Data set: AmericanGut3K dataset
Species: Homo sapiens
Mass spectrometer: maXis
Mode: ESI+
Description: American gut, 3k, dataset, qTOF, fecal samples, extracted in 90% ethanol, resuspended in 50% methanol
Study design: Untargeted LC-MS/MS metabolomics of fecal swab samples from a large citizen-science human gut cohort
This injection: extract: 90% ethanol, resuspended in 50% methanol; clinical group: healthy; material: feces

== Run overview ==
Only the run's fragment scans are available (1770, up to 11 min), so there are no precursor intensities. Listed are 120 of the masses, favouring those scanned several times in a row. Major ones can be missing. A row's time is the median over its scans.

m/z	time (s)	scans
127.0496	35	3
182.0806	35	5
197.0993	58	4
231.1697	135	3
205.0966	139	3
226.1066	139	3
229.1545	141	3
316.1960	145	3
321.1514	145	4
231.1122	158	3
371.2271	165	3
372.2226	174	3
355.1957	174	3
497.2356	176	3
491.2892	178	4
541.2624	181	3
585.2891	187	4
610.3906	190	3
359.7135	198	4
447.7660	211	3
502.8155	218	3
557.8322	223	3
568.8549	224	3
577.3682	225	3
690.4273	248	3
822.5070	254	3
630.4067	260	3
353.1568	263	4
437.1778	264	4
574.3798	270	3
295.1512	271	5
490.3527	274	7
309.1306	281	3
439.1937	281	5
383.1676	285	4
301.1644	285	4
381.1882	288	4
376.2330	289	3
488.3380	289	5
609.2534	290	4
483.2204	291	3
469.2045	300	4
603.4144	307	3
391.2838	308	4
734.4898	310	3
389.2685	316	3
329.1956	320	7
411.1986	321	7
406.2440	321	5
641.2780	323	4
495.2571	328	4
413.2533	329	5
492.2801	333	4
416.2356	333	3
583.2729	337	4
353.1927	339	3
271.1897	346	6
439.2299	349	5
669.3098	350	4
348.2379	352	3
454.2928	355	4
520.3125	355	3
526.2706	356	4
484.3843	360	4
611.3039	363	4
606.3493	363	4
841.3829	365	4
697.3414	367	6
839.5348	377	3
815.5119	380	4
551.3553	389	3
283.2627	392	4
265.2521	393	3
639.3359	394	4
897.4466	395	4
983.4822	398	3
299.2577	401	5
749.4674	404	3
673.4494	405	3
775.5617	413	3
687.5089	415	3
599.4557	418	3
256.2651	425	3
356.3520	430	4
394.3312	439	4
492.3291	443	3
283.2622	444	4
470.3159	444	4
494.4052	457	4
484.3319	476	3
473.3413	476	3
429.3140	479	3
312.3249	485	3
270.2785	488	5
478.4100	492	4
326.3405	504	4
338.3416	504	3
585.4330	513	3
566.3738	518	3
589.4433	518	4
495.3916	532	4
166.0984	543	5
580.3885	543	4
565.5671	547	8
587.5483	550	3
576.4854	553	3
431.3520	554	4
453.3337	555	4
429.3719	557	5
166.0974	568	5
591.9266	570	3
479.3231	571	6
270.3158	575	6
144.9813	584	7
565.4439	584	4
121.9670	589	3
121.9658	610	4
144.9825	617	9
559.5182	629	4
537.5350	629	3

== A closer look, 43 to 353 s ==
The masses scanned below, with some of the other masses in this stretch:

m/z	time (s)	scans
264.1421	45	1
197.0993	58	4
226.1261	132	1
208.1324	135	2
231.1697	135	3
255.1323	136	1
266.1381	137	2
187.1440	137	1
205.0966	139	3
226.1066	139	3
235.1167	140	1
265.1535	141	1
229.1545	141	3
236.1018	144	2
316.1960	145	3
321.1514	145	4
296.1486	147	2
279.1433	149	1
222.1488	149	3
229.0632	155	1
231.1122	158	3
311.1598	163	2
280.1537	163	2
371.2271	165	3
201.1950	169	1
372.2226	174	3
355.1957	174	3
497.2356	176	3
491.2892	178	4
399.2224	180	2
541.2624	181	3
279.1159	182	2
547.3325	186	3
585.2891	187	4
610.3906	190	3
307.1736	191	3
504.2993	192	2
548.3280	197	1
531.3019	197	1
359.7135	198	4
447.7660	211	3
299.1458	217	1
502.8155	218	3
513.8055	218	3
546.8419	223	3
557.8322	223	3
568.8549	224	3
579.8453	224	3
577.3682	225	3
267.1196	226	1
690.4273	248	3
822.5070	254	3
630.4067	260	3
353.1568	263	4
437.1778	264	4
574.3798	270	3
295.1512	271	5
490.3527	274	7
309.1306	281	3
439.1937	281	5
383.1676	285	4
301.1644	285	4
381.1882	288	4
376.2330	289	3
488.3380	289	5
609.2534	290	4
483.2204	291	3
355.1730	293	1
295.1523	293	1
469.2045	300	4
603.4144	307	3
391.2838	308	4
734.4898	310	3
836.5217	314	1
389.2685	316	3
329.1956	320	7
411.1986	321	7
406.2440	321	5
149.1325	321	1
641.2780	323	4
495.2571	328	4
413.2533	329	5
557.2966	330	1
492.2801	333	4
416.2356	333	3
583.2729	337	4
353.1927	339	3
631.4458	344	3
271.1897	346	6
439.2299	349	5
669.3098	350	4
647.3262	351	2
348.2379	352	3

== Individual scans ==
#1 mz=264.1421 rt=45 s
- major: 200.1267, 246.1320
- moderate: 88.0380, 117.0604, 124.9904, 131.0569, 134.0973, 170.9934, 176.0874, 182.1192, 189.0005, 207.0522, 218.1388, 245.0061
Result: Ion C11H22NO6+, likely [M+H]+ of C11H21NO6; structure open. (p = 0.89). Class: Carboxylic acids and derivatives. A better scan would help confirm this.
Structure candidates for C11H21NO6 [M+H]+, most likely first:
CC(C)CC(NCC(=O)C(O)C(O)CO)C(=O)O: 16%
CC(C)CC(NCC1(O)OCC(O)C1O)C(=O)O (in silico): 4%
none of these: 80%
Assigned peaks:
88.0380: C3H6NO2+ (C8H16O4 lost)
200.1267: C10H18NO3+ (CH2O2 + H2O lost)
218.1388: C10H20NO4+ (CH2O2 lost)
246.1320: C11H20NO5+ (H2O lost)

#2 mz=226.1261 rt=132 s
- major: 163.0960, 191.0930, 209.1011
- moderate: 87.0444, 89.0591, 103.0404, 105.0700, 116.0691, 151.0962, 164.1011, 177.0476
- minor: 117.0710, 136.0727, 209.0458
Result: By mass alone: 105.0700 C8H9+, 89.0591 C4H9O2+.

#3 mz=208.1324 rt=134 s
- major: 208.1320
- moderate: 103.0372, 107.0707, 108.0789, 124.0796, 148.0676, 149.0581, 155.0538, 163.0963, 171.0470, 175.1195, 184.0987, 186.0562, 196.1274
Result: Tentative composition C12H18NO2+. A better scan would help confirm this.

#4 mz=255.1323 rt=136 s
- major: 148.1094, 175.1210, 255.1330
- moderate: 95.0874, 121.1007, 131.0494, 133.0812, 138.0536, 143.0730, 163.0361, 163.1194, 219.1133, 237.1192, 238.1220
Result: Tentative composition C12H19N2O4+. A better scan would help confirm this.

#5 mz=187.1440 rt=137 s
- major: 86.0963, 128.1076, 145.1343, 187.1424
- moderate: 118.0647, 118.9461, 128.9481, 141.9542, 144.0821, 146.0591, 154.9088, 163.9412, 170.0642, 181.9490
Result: Ion C9H19N2O2+, likely [M+H]+ of C9H18N2O2; structure open.

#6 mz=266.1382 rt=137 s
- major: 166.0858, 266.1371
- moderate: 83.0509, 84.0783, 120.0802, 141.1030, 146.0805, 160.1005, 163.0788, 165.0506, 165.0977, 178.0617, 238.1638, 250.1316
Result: Tentative composition C14H20NO4+.

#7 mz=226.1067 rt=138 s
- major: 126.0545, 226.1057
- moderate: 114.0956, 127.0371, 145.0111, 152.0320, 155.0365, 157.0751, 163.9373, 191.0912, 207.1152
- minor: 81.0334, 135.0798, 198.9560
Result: Tentative composition C11H16NO4+.

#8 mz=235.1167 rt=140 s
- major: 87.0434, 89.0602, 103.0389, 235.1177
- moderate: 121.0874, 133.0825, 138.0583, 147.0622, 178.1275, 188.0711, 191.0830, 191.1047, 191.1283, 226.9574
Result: Tentative composition C10H19O6+. This spectrum alone may not be enough to confirm it. (p = 0.77).
Structure candidates, most likely first:
O=C1COCCOCCOCCOCCO1 as [M+H]+ (in silico): 9%
O=C(CO)OCCOCCOCCOCCO as [M+H-H2O]+: 4%
none of these: 87%
Assigned peaks:
87.0434: C4H7O2+ (C6H12O4 lost)
89.0602: C4H9O2+ (C6H10O4 lost)
103.0389: C4H7O3+ (C6H12O3 lost)
235.1177: precursor

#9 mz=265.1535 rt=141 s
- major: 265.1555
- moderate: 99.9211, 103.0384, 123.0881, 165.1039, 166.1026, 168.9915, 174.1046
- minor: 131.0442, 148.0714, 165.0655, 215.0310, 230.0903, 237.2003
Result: Tentative composition C14H21N2O3+. A better scan would help confirm this.

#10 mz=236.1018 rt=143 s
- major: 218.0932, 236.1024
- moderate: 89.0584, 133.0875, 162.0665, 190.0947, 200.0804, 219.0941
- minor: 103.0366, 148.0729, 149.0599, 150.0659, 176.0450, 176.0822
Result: Tentative composition C11H14N3O3+. This spectrum alone may not be enough to confirm it.

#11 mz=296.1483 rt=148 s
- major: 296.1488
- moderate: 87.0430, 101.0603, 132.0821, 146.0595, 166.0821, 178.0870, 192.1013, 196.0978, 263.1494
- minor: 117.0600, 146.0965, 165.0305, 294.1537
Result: By mass alone: 146.0965 C10H12N+, 101.0603 C5H9O2+, 87.0430 C4H7O2+.

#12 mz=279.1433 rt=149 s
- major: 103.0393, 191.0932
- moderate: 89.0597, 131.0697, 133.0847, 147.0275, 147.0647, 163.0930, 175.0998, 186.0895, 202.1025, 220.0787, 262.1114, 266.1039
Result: Ion C12H23O7+, likely [M+H]+ of C12H22O7; structure open. (p = 0.76).
Assigned peaks:
89.0597: C4H9O2+ (C8H14O5 lost)
103.0393: C4H7O3+ (C8H16O4 lost)
131.0697: C6H11O3+ (C6H12O4 lost)
147.0275: C5H7O5+ (C7H16O2 lost)
147.0647: C6H11O4+ (C6H12O3 lost)

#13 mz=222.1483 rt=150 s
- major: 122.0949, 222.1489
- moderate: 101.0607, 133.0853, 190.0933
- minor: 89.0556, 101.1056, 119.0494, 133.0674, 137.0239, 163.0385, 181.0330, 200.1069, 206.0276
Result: Tentative composition C13H20NO2+.

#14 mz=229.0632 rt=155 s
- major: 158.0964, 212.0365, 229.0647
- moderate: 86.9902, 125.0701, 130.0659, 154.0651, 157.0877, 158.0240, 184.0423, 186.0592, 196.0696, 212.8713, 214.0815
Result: Tentative composition C9H13N2O3S+. This spectrum alone may not be enough to confirm it.

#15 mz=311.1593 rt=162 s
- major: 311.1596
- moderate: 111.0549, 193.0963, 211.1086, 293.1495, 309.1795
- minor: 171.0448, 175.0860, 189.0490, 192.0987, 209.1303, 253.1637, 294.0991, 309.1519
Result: By mass alone: 111.0549 C5H7N2O+.

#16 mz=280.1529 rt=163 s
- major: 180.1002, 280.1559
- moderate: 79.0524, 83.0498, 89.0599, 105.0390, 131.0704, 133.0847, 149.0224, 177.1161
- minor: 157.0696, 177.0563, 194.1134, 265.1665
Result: Formula candidates: C15H22NO4+ 0.25. By mass alone: 131.0704 C6H11O3+, 89.0599 C4H9O2+, 83.0498 C5H7O+. Commonly read as 89.0599 (polyethylene glycol unit), though other structures fit.

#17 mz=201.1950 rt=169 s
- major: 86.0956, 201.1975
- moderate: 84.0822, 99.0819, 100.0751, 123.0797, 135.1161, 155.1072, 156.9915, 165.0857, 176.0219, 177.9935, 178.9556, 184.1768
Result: By mass alone: 86.0956 C5H12N+. Commonly read as 86.0956 (leucine or isoleucine immonium), though other structures fit.

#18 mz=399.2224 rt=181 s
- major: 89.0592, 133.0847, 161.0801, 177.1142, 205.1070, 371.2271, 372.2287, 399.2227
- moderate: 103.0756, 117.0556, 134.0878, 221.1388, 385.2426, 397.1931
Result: Ion C17H35O10+, likely [M+H]+ of C17H34O10; structure open. (p = 0.83). Class: Carboxylic acids and derivatives.
Structure candidates for C17H34O10 [M+H]+, most likely first:
O=C(O)CCOCCOCCOCCOCCOCCOCCOCCO: 38%
COC(=O)COCCOCCOCCOCCOCCOCCOCCO: 13%
none of these: 49%
Assigned peaks:
89.0592: C4H9O2+
103.0756: C5H11O2+
161.0801: C7H13O4+
205.1070: C9H17O5+ (C8H18O5 lost)
221.1388: C10H21O5+ (C7H14O5 lost)
371.2271: C16H35O9+ (CO lost)
399.2227: precursor

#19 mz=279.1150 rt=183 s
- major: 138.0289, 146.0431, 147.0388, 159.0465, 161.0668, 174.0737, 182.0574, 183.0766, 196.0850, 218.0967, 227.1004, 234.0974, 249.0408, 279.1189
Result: By mass alone: 138.0289 C5H4N3O2+.

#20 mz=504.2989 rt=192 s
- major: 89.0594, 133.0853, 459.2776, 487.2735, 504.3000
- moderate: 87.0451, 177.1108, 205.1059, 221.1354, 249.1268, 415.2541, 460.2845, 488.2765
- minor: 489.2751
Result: Ion C21H46NO12+, likely [M+NH4]+ of C21H42O12; structure open. (p = 0.80).
Structure candidates for C21H42O12 [M+NH4]+, most likely first:
O=COCCOCCOCCOCCOCCOCCOCCOCCOCCOCCO (in silico): 19%
none of these: 81%
Assigned peaks:
89.0594: C4H9O2+
205.1059: C9H17O5+
249.1268: C18H17O+
415.2541: C18H39O10+ (C3H7NO2 lost)
459.2776: C20H43O11+ (CH3NO lost)
487.2735: C21H43O12+ (NH3 lost)
504.3000: precursor

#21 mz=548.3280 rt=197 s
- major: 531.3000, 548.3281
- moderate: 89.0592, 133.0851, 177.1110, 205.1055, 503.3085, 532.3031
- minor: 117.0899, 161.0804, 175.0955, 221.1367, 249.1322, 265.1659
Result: Ion C23H50NO13+, likely [M+NH4]+ of C23H46O13; structure open. (p = 0.78).
Structure candidates for C23H46O13 [M+NH4]+, most likely first:
O=C(O)CCOCCOCCOCCOCCOCCOCCOCCOCCOCCOCCO: 49%
none of these: 51%
Assigned peaks:
89.0592: C4H9O2+
117.0899: C6H13O2+
161.0804: C7H13O4+
175.0955: C8H15O4+
205.1055: C9H17O5+
221.1367: C10H21O5+
249.1322: C11H21O6+
531.3000: C23H47O13+ (NH3 lost)
548.3281: precursor

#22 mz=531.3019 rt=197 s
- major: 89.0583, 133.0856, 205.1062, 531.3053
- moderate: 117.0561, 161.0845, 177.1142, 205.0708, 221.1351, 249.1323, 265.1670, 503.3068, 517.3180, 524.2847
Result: Appears at about the same time as scan 21, and the two masses fit one molecule, C23H46O13, as [M+NH4]+ there and [M+H]+ here. Going by this scan only: Precursor loses CO to 503.3068. By mass alone: 89.0583 C4H9O2+. Commonly read as 89.0583 (polyethylene glycol unit), though other structures fit.

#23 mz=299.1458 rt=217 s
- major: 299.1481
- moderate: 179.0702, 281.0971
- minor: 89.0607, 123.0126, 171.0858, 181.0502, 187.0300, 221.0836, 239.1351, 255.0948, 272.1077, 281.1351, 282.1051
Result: Precursor loses H2O to 281.1351.

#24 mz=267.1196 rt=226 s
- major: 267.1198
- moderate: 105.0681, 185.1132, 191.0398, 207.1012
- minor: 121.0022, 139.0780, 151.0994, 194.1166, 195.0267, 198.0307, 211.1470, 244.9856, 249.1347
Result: Tentative composition C12H20NaO5+. A better scan would help confirm this.

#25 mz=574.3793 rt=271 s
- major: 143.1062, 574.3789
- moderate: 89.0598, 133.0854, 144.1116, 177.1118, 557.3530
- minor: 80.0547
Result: Tentatively CCCCCC(=O)OCCOCCOCCOCCOCCOCCOCCOCCOCCOCCO (C26H52O12, [M+NH4]+). (p = 0.67). Class: Fatty Acyls.
Structure candidates for C26H52O12 [M+NH4]+, most likely first:
CCCCCC(=O)OCCOCCOCCOCCOCCOCCOCCOCCOCCOCCO: 67%
CCC(C)(C)C(=O)OCCOCCOCCOCCOCCOCCOCCOCCOCCOCCO: 4%
none of these: 29%
Assigned peaks:
89.0598: C4H9O2+
143.1062: C8H15O2+
557.3530: C26H53O12+ (NH3 lost)
574.3789: precursor

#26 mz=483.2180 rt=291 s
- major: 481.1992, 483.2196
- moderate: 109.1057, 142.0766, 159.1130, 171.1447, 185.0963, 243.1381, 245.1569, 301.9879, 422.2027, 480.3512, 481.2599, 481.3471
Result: Precursor loses C12H20O10 to 159.1130.

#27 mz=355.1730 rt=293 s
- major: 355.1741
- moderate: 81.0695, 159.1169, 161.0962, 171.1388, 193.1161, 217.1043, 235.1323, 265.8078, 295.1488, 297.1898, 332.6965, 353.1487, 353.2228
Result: By mass alone: 159.1169 C12H15+, 81.0695 C6H9+.

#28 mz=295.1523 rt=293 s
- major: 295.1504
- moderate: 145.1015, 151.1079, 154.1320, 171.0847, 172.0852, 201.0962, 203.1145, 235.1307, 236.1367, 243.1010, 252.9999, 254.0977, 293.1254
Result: Tentative composition C14H24NaO5+. A better scan would help confirm this.

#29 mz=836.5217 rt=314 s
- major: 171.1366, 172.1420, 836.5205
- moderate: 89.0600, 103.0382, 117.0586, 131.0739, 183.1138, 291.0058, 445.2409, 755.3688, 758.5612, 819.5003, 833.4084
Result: By mass alone: 103.0382 C4H7O3+, 89.0600 C4H9O2+. Commonly read as 89.0600 (polyethylene glycol unit), though other structures fit.

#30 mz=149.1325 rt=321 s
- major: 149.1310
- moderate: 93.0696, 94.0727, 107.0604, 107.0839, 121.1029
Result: The ion is C11H17+. A better scan would help confirm this.

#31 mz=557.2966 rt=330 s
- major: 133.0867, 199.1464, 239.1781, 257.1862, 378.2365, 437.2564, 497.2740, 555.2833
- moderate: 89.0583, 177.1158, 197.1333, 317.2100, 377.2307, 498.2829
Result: Precursor loses C2H4O2 to 497.2740, C6H12O6 to 377.2307. By mass alone: 89.0583 C4H9O2+. Commonly read as 89.0583 (polyethylene glycol unit), though other structures fit.

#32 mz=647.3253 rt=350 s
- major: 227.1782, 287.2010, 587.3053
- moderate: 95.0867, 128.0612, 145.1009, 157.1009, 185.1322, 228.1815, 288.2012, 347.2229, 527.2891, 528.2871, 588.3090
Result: Tentative composition C31H51O14+. Another ion of the same compound would help confirm this. (p = 0.72).
Assigned peaks:
145.1009: C11H13+
157.1009: C12H13+
185.1322: C14H17+
227.1782: C17H23+
287.2010: C19H27O2+
587.3053: C29H47O12+ (C2H4O2 lost)

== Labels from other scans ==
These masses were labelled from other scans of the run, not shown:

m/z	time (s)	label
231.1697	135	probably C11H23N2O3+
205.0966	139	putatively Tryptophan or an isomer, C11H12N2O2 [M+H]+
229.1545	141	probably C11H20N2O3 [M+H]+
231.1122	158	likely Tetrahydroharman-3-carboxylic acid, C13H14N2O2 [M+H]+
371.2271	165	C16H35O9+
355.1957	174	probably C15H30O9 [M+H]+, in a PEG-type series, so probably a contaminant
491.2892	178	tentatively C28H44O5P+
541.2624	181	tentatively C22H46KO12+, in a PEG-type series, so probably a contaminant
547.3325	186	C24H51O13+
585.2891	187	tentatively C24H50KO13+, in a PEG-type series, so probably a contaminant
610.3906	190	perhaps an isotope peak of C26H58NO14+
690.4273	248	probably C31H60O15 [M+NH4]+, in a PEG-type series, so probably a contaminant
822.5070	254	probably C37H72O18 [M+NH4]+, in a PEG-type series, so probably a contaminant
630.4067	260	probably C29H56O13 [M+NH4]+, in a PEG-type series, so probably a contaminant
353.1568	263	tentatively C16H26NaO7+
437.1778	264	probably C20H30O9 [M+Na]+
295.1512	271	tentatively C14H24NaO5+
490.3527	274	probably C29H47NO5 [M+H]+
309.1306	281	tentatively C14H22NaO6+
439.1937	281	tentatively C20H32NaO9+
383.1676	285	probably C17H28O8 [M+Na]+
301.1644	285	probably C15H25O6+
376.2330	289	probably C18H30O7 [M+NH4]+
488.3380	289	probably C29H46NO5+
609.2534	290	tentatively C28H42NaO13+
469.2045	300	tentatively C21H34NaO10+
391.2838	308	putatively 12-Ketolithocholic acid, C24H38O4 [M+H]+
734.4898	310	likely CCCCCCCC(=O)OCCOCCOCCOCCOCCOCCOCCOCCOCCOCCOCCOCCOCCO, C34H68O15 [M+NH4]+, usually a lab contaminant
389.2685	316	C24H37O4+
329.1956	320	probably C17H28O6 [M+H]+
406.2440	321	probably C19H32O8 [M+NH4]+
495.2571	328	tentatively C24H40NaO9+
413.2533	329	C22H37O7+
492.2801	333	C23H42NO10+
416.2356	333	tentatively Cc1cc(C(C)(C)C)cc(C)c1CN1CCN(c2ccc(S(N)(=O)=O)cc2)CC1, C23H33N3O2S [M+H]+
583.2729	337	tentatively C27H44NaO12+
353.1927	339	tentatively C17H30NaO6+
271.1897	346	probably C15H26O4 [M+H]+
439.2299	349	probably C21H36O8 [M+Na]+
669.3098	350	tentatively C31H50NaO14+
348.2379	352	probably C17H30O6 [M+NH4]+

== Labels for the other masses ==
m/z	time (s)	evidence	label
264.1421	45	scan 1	probably C11H21NO6 [M+H]+
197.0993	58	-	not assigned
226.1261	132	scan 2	not assigned
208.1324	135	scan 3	tentatively C12H18NO2+
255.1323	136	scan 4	tentatively C12H19N2O4+
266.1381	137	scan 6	tentatively C14H20NO4+
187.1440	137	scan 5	probably C9H18N2O2 [M+H]+
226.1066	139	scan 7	tentatively C11H16NO4+
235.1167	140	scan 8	tentatively C10H19O6+
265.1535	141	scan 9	tentatively C14H21N2O3+
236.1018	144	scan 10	tentatively C11H14N3O3+
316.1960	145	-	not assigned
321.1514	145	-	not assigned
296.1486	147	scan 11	not assigned
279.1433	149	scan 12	probably C12H22O7 [M+H]+
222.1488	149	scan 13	tentatively C13H20NO2+
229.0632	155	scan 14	tentatively C9H13N2O3S+
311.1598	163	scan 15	not assigned
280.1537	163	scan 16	not assigned
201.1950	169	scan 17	not assigned
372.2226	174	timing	probably [M+NH4]+ of the molecule that gives 355.1957 (C15H30O9), in a PEG-type series, so probably a contaminant
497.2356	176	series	likely a PEG-type polymer or detergent, in a series with steps of C2H4O
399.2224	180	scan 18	probably C17H34O10 [M+H]+, in a PEG-type series, so probably a contaminant
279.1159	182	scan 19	not assigned
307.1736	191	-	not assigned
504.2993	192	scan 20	probably C21H42O12 [M+NH4]+
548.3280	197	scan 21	probably C23H46O13 [M+NH4]+
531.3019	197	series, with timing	probably [M+H]+ of the molecule that gives 548.3280 (C23H46O13)
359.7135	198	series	likely a PEG-type polymer or detergent, in a series with steps of C2H4O
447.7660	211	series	likely a PEG-type polymer or detergent, in a series with steps of C2H4O
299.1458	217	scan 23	not assigned
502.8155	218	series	likely a PEG-type polymer or detergent, in a series with steps of C2H4O
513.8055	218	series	likely a PEG-type polymer or detergent, in a series with steps of C2H4O
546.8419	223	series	likely a PEG-type polymer or detergent, in a series with steps of C2H4O
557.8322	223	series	likely a PEG-type polymer or detergent, in a series with steps of C2H4O
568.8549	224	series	likely a PEG-type polymer or detergent, in a series with steps of C2H4O
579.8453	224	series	likely a PEG-type polymer or detergent, in a series with steps of C2H4O
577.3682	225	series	likely a PEG-type polymer or detergent, in a series with steps of C2H4O
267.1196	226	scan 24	tentatively C12H20NaO5+
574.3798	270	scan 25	tentatively CCCCCC(=O)OCCOCCOCCOCCOCCOCCOCCOCCOCCOCCO, C26H52O12 [M+NH4]+, usually a lab contaminant
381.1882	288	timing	probably [M+Na]+ of the molecule that gives 376.2330 (C18H30O7)
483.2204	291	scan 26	not assigned
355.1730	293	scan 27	not assigned
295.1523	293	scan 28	tentatively C14H24NaO5+
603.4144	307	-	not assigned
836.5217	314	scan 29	not assigned
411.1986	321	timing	probably [M+Na]+ of the molecule that gives 406.2440 (C19H32O8)
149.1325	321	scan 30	probably C11H17+
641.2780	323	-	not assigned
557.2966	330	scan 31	not assigned
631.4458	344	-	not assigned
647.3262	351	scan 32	tentatively C31H51O14+

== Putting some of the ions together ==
- At 174 s, 2 masses probably come from one molecule, C15H30O9, in a PEG-type series, so probably a contaminant: 355.1957 [M+H]+ and 372.2226 [M+NH4]+.
- At 197 s, 2 masses probably come from one molecule, C23H46O13: 548.3280 [M+NH4]+ and 531.3019 [M+H]+.
- At 289 s, 2 masses probably come from one molecule, C18H30O7: 376.2330 [M+NH4]+ and 381.1882 [M+Na]+.
- At 321 s, 2 masses probably come from one molecule, C19H32O8: 406.2440 [M+NH4]+ and 411.1986 [M+Na]+.